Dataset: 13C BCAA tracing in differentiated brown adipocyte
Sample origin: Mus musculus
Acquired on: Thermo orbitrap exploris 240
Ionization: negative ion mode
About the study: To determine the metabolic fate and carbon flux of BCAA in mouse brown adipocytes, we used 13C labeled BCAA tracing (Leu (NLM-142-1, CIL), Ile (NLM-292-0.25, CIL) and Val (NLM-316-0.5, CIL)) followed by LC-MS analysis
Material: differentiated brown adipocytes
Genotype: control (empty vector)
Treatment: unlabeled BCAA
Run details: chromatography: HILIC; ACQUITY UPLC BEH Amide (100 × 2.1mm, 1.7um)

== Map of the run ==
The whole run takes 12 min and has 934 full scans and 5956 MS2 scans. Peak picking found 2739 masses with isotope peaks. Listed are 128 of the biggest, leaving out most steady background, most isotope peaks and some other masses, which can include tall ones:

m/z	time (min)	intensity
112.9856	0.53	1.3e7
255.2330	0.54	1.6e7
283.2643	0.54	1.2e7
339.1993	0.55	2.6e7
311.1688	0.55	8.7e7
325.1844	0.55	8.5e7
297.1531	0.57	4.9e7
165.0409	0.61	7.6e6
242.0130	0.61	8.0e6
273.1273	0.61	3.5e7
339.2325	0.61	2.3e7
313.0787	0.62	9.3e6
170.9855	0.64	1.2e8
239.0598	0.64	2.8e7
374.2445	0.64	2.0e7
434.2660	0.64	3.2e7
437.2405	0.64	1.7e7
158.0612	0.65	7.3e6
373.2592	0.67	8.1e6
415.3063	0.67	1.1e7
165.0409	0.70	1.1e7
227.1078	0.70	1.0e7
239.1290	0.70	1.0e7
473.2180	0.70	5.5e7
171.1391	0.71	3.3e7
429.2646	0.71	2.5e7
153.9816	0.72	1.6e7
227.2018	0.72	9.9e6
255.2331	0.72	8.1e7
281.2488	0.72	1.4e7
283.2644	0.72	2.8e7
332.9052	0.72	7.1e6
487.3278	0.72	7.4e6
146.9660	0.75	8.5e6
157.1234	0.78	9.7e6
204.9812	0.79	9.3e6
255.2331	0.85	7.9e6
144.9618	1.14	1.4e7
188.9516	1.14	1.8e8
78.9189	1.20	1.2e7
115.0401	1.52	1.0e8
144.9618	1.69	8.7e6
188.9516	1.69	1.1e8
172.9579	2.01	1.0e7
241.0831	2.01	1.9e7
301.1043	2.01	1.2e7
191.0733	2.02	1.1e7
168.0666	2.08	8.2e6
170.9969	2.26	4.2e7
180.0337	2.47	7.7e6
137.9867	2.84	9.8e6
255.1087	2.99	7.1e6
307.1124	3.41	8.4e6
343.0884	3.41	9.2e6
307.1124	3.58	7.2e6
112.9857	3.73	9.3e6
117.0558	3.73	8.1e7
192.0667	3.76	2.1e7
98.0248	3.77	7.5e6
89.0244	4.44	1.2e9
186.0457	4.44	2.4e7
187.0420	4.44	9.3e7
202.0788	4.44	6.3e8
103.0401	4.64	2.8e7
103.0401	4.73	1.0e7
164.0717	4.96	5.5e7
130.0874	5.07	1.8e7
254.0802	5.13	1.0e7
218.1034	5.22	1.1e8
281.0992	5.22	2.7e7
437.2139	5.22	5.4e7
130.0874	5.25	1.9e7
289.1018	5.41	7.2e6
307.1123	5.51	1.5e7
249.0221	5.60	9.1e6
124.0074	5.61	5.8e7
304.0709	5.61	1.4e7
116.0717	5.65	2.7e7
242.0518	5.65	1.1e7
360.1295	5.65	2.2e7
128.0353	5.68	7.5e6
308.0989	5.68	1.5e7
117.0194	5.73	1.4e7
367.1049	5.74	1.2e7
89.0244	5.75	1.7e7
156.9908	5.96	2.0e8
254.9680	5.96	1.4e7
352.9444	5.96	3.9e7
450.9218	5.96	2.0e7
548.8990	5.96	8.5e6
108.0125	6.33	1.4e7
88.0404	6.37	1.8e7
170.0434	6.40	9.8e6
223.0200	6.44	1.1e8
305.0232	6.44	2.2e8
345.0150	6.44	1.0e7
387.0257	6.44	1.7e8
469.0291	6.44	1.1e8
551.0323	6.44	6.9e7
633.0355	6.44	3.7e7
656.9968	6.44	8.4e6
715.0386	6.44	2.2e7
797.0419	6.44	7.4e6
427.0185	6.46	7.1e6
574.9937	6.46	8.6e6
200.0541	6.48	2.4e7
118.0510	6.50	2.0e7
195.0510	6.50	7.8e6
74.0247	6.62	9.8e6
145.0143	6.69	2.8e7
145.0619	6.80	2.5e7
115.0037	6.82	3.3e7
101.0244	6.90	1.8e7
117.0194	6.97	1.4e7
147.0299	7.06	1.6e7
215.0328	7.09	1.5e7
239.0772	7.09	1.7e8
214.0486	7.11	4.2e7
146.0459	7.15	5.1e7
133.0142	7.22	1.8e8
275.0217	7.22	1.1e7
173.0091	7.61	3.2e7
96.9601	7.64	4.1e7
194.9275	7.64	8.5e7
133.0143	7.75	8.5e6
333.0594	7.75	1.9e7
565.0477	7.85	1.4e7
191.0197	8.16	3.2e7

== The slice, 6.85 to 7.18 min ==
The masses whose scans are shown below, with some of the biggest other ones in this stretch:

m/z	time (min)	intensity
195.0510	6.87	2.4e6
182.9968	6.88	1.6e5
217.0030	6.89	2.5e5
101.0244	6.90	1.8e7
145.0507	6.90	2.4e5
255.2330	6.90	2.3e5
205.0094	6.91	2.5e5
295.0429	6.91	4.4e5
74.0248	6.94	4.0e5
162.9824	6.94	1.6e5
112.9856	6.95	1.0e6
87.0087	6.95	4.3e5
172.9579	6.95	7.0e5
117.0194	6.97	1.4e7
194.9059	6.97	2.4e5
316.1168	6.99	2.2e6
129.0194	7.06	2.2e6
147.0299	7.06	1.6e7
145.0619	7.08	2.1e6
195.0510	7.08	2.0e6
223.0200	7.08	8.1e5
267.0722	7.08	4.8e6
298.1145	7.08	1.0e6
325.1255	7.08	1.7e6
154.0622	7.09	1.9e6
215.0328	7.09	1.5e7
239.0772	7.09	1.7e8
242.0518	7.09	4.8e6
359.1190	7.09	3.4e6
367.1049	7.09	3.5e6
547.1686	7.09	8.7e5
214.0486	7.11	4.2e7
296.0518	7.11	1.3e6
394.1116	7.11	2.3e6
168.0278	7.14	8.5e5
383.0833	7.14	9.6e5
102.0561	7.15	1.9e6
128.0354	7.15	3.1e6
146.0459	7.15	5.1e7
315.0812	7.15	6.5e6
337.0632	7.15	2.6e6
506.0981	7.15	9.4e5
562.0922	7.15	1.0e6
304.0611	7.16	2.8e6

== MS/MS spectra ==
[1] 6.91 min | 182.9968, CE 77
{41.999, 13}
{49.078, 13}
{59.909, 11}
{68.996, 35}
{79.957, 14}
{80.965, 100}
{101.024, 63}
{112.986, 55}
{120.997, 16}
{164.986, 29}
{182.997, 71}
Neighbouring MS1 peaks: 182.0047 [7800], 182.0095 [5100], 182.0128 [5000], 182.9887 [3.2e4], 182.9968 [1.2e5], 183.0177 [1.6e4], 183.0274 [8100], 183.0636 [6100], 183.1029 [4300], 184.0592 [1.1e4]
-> The ion is C4H7O6S-.
Peak assignments:
- 182.997 precursor
- 164.986 C4H5O5S- loss of H2O
- 120.997 C3H5O3S- loss of CH2O3
- 101.024 C4H5O3- loss of H2O3S
- 80.965 HO3S-

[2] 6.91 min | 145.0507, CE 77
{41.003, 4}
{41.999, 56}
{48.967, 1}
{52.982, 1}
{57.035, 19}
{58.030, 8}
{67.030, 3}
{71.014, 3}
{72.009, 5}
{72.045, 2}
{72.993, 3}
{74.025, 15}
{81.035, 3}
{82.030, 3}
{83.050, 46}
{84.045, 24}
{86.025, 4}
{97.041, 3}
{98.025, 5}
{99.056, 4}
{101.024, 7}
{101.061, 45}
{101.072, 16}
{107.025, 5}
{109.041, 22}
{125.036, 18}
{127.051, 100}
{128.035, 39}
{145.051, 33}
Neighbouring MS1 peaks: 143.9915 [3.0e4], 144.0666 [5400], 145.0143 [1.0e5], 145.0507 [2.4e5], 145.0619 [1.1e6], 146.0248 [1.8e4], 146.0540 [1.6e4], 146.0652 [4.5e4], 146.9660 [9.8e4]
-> The ion is C6H9O4-. Some main peaks are unassigned, so the spectrum may be mixed. The spectrum may be mixed.

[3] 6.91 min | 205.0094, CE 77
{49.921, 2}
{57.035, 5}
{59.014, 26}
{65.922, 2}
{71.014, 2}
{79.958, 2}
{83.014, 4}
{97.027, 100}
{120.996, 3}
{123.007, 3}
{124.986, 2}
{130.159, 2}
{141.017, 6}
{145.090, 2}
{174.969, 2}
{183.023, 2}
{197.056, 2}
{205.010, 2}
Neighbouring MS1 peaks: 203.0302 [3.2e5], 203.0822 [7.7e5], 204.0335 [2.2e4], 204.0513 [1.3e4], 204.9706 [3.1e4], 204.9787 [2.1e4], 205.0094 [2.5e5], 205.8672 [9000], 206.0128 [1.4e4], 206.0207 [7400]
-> Unknown.

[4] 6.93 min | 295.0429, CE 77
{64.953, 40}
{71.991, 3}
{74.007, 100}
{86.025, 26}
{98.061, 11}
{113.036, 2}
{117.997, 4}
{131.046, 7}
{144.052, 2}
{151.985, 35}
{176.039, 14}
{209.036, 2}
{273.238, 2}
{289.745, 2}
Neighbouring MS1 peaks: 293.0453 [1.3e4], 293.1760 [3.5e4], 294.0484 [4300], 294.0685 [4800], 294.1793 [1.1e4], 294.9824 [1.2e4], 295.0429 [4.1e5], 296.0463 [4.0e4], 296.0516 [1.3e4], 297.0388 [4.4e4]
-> Ion C9H15N2O5S2-, likely [M-H]- of C9H16N2O5S2; structure open. Class: Carboxylic acids and derivatives.
Peak assignments:
- 176.039 C6H10NO3S-
- 151.985 C3H6NO2S2-
- 131.046 C4H7N2O3-
- 117.997 C3H4NO2S-
- 98.061 C5H8NO-
- 86.025 C3H4NO2-
- 74.007 C2H4NS-
- 64.953 HS2-
Candidates for C9H16N2O5S2 [M-H]-, with the chance of each:
- CCC(=O)NC(CSSCC(N)C(=O)O)C(=O)O (in silico), p=0.15
- CC(=O)COC(=O)C(N)CSSCC(N)C(=O)O, p=0.06
- not listed, p=0.79

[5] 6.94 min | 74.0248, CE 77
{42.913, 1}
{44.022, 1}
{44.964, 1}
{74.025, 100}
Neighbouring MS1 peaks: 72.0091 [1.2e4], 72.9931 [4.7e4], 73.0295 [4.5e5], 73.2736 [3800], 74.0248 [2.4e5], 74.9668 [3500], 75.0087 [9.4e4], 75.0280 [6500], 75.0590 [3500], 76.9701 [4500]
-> The ion is C2H4NO2-. May be an in-source fragment.

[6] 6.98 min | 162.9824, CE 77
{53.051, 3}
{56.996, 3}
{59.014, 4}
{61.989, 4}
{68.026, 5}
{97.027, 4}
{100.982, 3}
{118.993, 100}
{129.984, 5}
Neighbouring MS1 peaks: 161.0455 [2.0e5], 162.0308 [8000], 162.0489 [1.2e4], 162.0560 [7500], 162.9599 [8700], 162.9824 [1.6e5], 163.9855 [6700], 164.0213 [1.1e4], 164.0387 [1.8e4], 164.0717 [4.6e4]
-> [M-H]- of C3HF5O2; probably PFPrA, O=C(O)C(F)(F)C(F)(F)F or a near isomer.
Peak assignments:
- 118.993 C2F5- loss of CO2
Candidates for C3HF5O2 [M-H]-, with the chance of each:
- PFPrA, O=C(O)C(F)(F)C(F)(F)F, p=0.42
- not listed, p=0.58

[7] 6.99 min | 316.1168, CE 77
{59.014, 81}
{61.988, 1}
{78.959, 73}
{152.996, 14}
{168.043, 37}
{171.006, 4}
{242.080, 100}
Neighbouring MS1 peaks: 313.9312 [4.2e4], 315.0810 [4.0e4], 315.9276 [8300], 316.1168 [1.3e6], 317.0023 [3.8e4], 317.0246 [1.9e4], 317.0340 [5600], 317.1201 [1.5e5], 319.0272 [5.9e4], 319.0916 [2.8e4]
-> The ion is C10H23NO8P-. Class: Glycerophospholipids.
Peak assignments:
- 242.080 C7H17NO6P- loss of C3H6O2
- 171.006 C3H8O6P-
- 168.043 C4H11NO4P-
- 152.996 C3H6O5P-
- 78.959 O3P-
- 59.014 C2H3O2-

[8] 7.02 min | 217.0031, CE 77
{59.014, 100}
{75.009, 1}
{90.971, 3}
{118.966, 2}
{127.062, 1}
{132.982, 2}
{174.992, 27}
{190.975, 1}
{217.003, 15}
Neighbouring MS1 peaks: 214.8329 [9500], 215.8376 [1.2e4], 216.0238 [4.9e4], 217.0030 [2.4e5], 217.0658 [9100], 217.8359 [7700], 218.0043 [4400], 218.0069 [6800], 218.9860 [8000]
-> Neutral losses: C2H2O to 174.992. Fragments with one fitting formula: 59.014 C2H3O2-. Tentative formulas, best first: C4H11O6P2-, score 0.21.

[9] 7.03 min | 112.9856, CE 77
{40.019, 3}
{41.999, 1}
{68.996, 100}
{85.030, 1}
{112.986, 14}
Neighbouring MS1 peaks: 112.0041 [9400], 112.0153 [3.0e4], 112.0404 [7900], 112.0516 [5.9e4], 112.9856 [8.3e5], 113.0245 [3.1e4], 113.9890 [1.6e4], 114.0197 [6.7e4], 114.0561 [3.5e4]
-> Likely Trifluoroacetic acid, O=C(O)C(F)(F)F (C2HF3O2, [M-H]-). Class: Carboxylic acids and derivatives.
Peak assignments:
- 112.986 precursor
- 68.996 CF3- loss of CO2
Candidates for C2HF3O2 [M-H]-, with the chance of each:
- Trifluoroacetic acid, O=C(O)C(F)(F)F, p=0.82
- not listed, p=0.18

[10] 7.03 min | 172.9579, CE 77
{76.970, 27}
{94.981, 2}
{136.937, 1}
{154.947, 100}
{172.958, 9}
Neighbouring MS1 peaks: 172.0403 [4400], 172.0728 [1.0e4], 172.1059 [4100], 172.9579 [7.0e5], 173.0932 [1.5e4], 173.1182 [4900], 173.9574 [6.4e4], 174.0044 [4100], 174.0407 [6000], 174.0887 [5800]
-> Likely inorganic or metal-containing ion.

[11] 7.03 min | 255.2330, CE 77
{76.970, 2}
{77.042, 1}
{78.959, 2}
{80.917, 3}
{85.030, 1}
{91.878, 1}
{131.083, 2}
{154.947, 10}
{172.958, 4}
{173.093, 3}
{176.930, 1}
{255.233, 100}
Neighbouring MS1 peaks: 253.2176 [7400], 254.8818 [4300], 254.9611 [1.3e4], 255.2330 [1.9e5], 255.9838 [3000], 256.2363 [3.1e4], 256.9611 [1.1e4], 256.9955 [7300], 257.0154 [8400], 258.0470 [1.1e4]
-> Ion formula probably C16H31O2-.

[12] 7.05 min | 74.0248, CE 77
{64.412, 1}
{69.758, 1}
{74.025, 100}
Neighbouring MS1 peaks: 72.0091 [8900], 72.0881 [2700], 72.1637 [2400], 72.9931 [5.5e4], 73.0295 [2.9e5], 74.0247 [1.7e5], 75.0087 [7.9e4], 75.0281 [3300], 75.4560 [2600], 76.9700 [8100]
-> The ion is C2H4NO2-. This scan alone may not settle the call.

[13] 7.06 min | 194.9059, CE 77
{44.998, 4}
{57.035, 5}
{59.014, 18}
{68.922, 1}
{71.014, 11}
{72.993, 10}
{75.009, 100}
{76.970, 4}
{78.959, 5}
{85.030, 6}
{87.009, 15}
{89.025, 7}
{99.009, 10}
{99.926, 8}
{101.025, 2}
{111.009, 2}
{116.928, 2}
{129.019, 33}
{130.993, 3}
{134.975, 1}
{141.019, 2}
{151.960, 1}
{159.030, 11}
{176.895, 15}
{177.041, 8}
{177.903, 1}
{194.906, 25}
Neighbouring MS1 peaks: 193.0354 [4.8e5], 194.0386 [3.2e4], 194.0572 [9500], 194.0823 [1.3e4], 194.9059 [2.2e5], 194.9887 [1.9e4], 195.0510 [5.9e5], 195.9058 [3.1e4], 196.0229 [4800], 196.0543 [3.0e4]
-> Likely inorganic or metal-containing ion. This scan alone may not settle the call. The spectrum may be mixed.

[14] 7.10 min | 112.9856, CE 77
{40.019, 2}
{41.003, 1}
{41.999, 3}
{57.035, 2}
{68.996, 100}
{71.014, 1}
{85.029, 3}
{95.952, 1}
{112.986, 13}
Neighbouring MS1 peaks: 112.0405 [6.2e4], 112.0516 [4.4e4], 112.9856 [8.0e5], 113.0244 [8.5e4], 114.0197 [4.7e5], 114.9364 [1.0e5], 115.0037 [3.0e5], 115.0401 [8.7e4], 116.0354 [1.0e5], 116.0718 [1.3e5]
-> Likely Trifluoroacetic acid, O=C(O)C(F)(F)F (C2HF3O2, [M-H]-). Class: Carboxylic acids and derivatives.
Peak assignments:
- 112.986 precursor
- 68.996 CF3- loss of CO2
Candidates for C2HF3O2 [M-H]-, with the chance of each:
- Trifluoroacetic acid, O=C(O)C(F)(F)F, p=0.82
- not listed, p=0.18

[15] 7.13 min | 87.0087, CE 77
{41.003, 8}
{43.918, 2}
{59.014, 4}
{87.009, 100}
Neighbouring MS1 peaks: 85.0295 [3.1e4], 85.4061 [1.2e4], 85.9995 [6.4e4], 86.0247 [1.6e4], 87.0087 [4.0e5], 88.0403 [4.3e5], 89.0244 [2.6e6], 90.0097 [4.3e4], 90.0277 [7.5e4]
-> The ion is C3H3O3-. May be an in-source fragment.
Peak assignments:
- 87.009 precursor
- 59.014 C2H3O2- loss of CO
- 41.003 C2HO- loss of CH2O2

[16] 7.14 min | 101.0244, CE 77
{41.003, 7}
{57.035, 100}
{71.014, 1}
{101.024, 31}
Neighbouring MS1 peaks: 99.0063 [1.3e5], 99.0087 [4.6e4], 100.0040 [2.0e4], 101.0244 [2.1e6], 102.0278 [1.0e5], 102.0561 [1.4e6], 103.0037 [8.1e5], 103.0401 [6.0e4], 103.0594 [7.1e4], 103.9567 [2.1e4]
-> The ion is C4H5O3-.
Peak assignments:
- 101.024 precursor
- 57.035 C3H5O- loss of CO2
- 41.003 C2HO- loss of C2H4O2

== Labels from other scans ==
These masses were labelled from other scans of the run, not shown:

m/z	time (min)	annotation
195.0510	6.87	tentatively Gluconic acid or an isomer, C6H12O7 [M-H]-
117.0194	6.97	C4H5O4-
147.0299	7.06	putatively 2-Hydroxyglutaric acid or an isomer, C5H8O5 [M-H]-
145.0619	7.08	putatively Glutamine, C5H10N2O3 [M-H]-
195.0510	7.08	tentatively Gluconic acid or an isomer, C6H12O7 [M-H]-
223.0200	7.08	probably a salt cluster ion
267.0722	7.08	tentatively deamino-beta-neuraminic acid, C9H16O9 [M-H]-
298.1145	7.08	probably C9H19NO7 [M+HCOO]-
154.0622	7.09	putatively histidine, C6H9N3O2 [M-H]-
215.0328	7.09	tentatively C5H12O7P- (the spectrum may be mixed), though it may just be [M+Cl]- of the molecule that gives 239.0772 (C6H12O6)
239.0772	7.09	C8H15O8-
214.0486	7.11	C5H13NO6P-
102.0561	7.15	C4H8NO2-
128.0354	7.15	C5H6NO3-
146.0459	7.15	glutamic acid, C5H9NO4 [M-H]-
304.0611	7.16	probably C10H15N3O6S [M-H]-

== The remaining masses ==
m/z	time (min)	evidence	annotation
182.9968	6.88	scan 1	C4H7O6S-
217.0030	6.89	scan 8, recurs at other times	unlabelled (perhaps background, or a peak's tail)
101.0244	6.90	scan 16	C4H5O3-
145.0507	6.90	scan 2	probably C6H9O4- (the spectrum may be mixed)
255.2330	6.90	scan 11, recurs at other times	tentatively C16H31O2- (perhaps background, or a peak's tail)
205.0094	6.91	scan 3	unlabelled
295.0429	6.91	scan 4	probably C9H16N2O5S2 [M-H]-
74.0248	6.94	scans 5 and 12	probably C2H4NO2-
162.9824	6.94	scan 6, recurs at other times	likely PFPrA or an isomer, C3HF5O2 [M-H]- (perhaps background, or a peak's tail)
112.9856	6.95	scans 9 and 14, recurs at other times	likely Trifluoroacetic acid, C2HF3O2 [M-H]-, usually a lab contaminant (perhaps background, or a peak's tail)
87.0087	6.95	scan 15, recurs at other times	C3H3O3- (perhaps background, or a peak's tail)
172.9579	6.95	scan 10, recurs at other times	probably an inorganic or metal-containing ion (perhaps background, or a peak's tail)
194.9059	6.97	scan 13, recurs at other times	probably an inorganic or metal-containing ion (perhaps background, or a peak's tail)
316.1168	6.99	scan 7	C10H23NO8P-
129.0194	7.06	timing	probably [M-H-H2O]- of the molecule that gives 147.0299 (putatively 2-Hydroxyglutaric acid or an isomer)
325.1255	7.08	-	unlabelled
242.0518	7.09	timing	probably [M+NO3]- of the molecule that gives 239.0772 (C6H12O6)
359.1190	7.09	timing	probably [2M-H]- of the molecule that gives 239.0772 (C6H12O6)
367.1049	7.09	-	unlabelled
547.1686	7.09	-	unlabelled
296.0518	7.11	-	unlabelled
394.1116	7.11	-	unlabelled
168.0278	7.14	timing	probably [M+Na-2H]- of the molecule that gives 146.0459 (glutamic acid)
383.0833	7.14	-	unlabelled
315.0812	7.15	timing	probably [2M+Na-2H]- of the molecule that gives 146.0459 (glutamic acid)
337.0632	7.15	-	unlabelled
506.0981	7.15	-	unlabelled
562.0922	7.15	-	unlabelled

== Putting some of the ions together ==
- At 7.06 min, 2 masses probably come from one molecule, putatively 2-Hydroxyglutaric acid or an isomer (C5H8O5): 147.0299 [M-H]- and 129.0194 [M-H-H2O]-.
- At 7.09 min, 3 masses probably come from one molecule, C6H12O6: 239.0772 [M+CH3COO]-, 242.0518 [M+NO3]- and 359.1190 [2M-H]-.
- At 7.15 min, 3 masses probably come from one molecule, glutamic acid (C5H9NO4): 146.0459 [M-H]-, 168.0278 [M+Na-2H]- and 315.0812 [2M+Na-2H]-.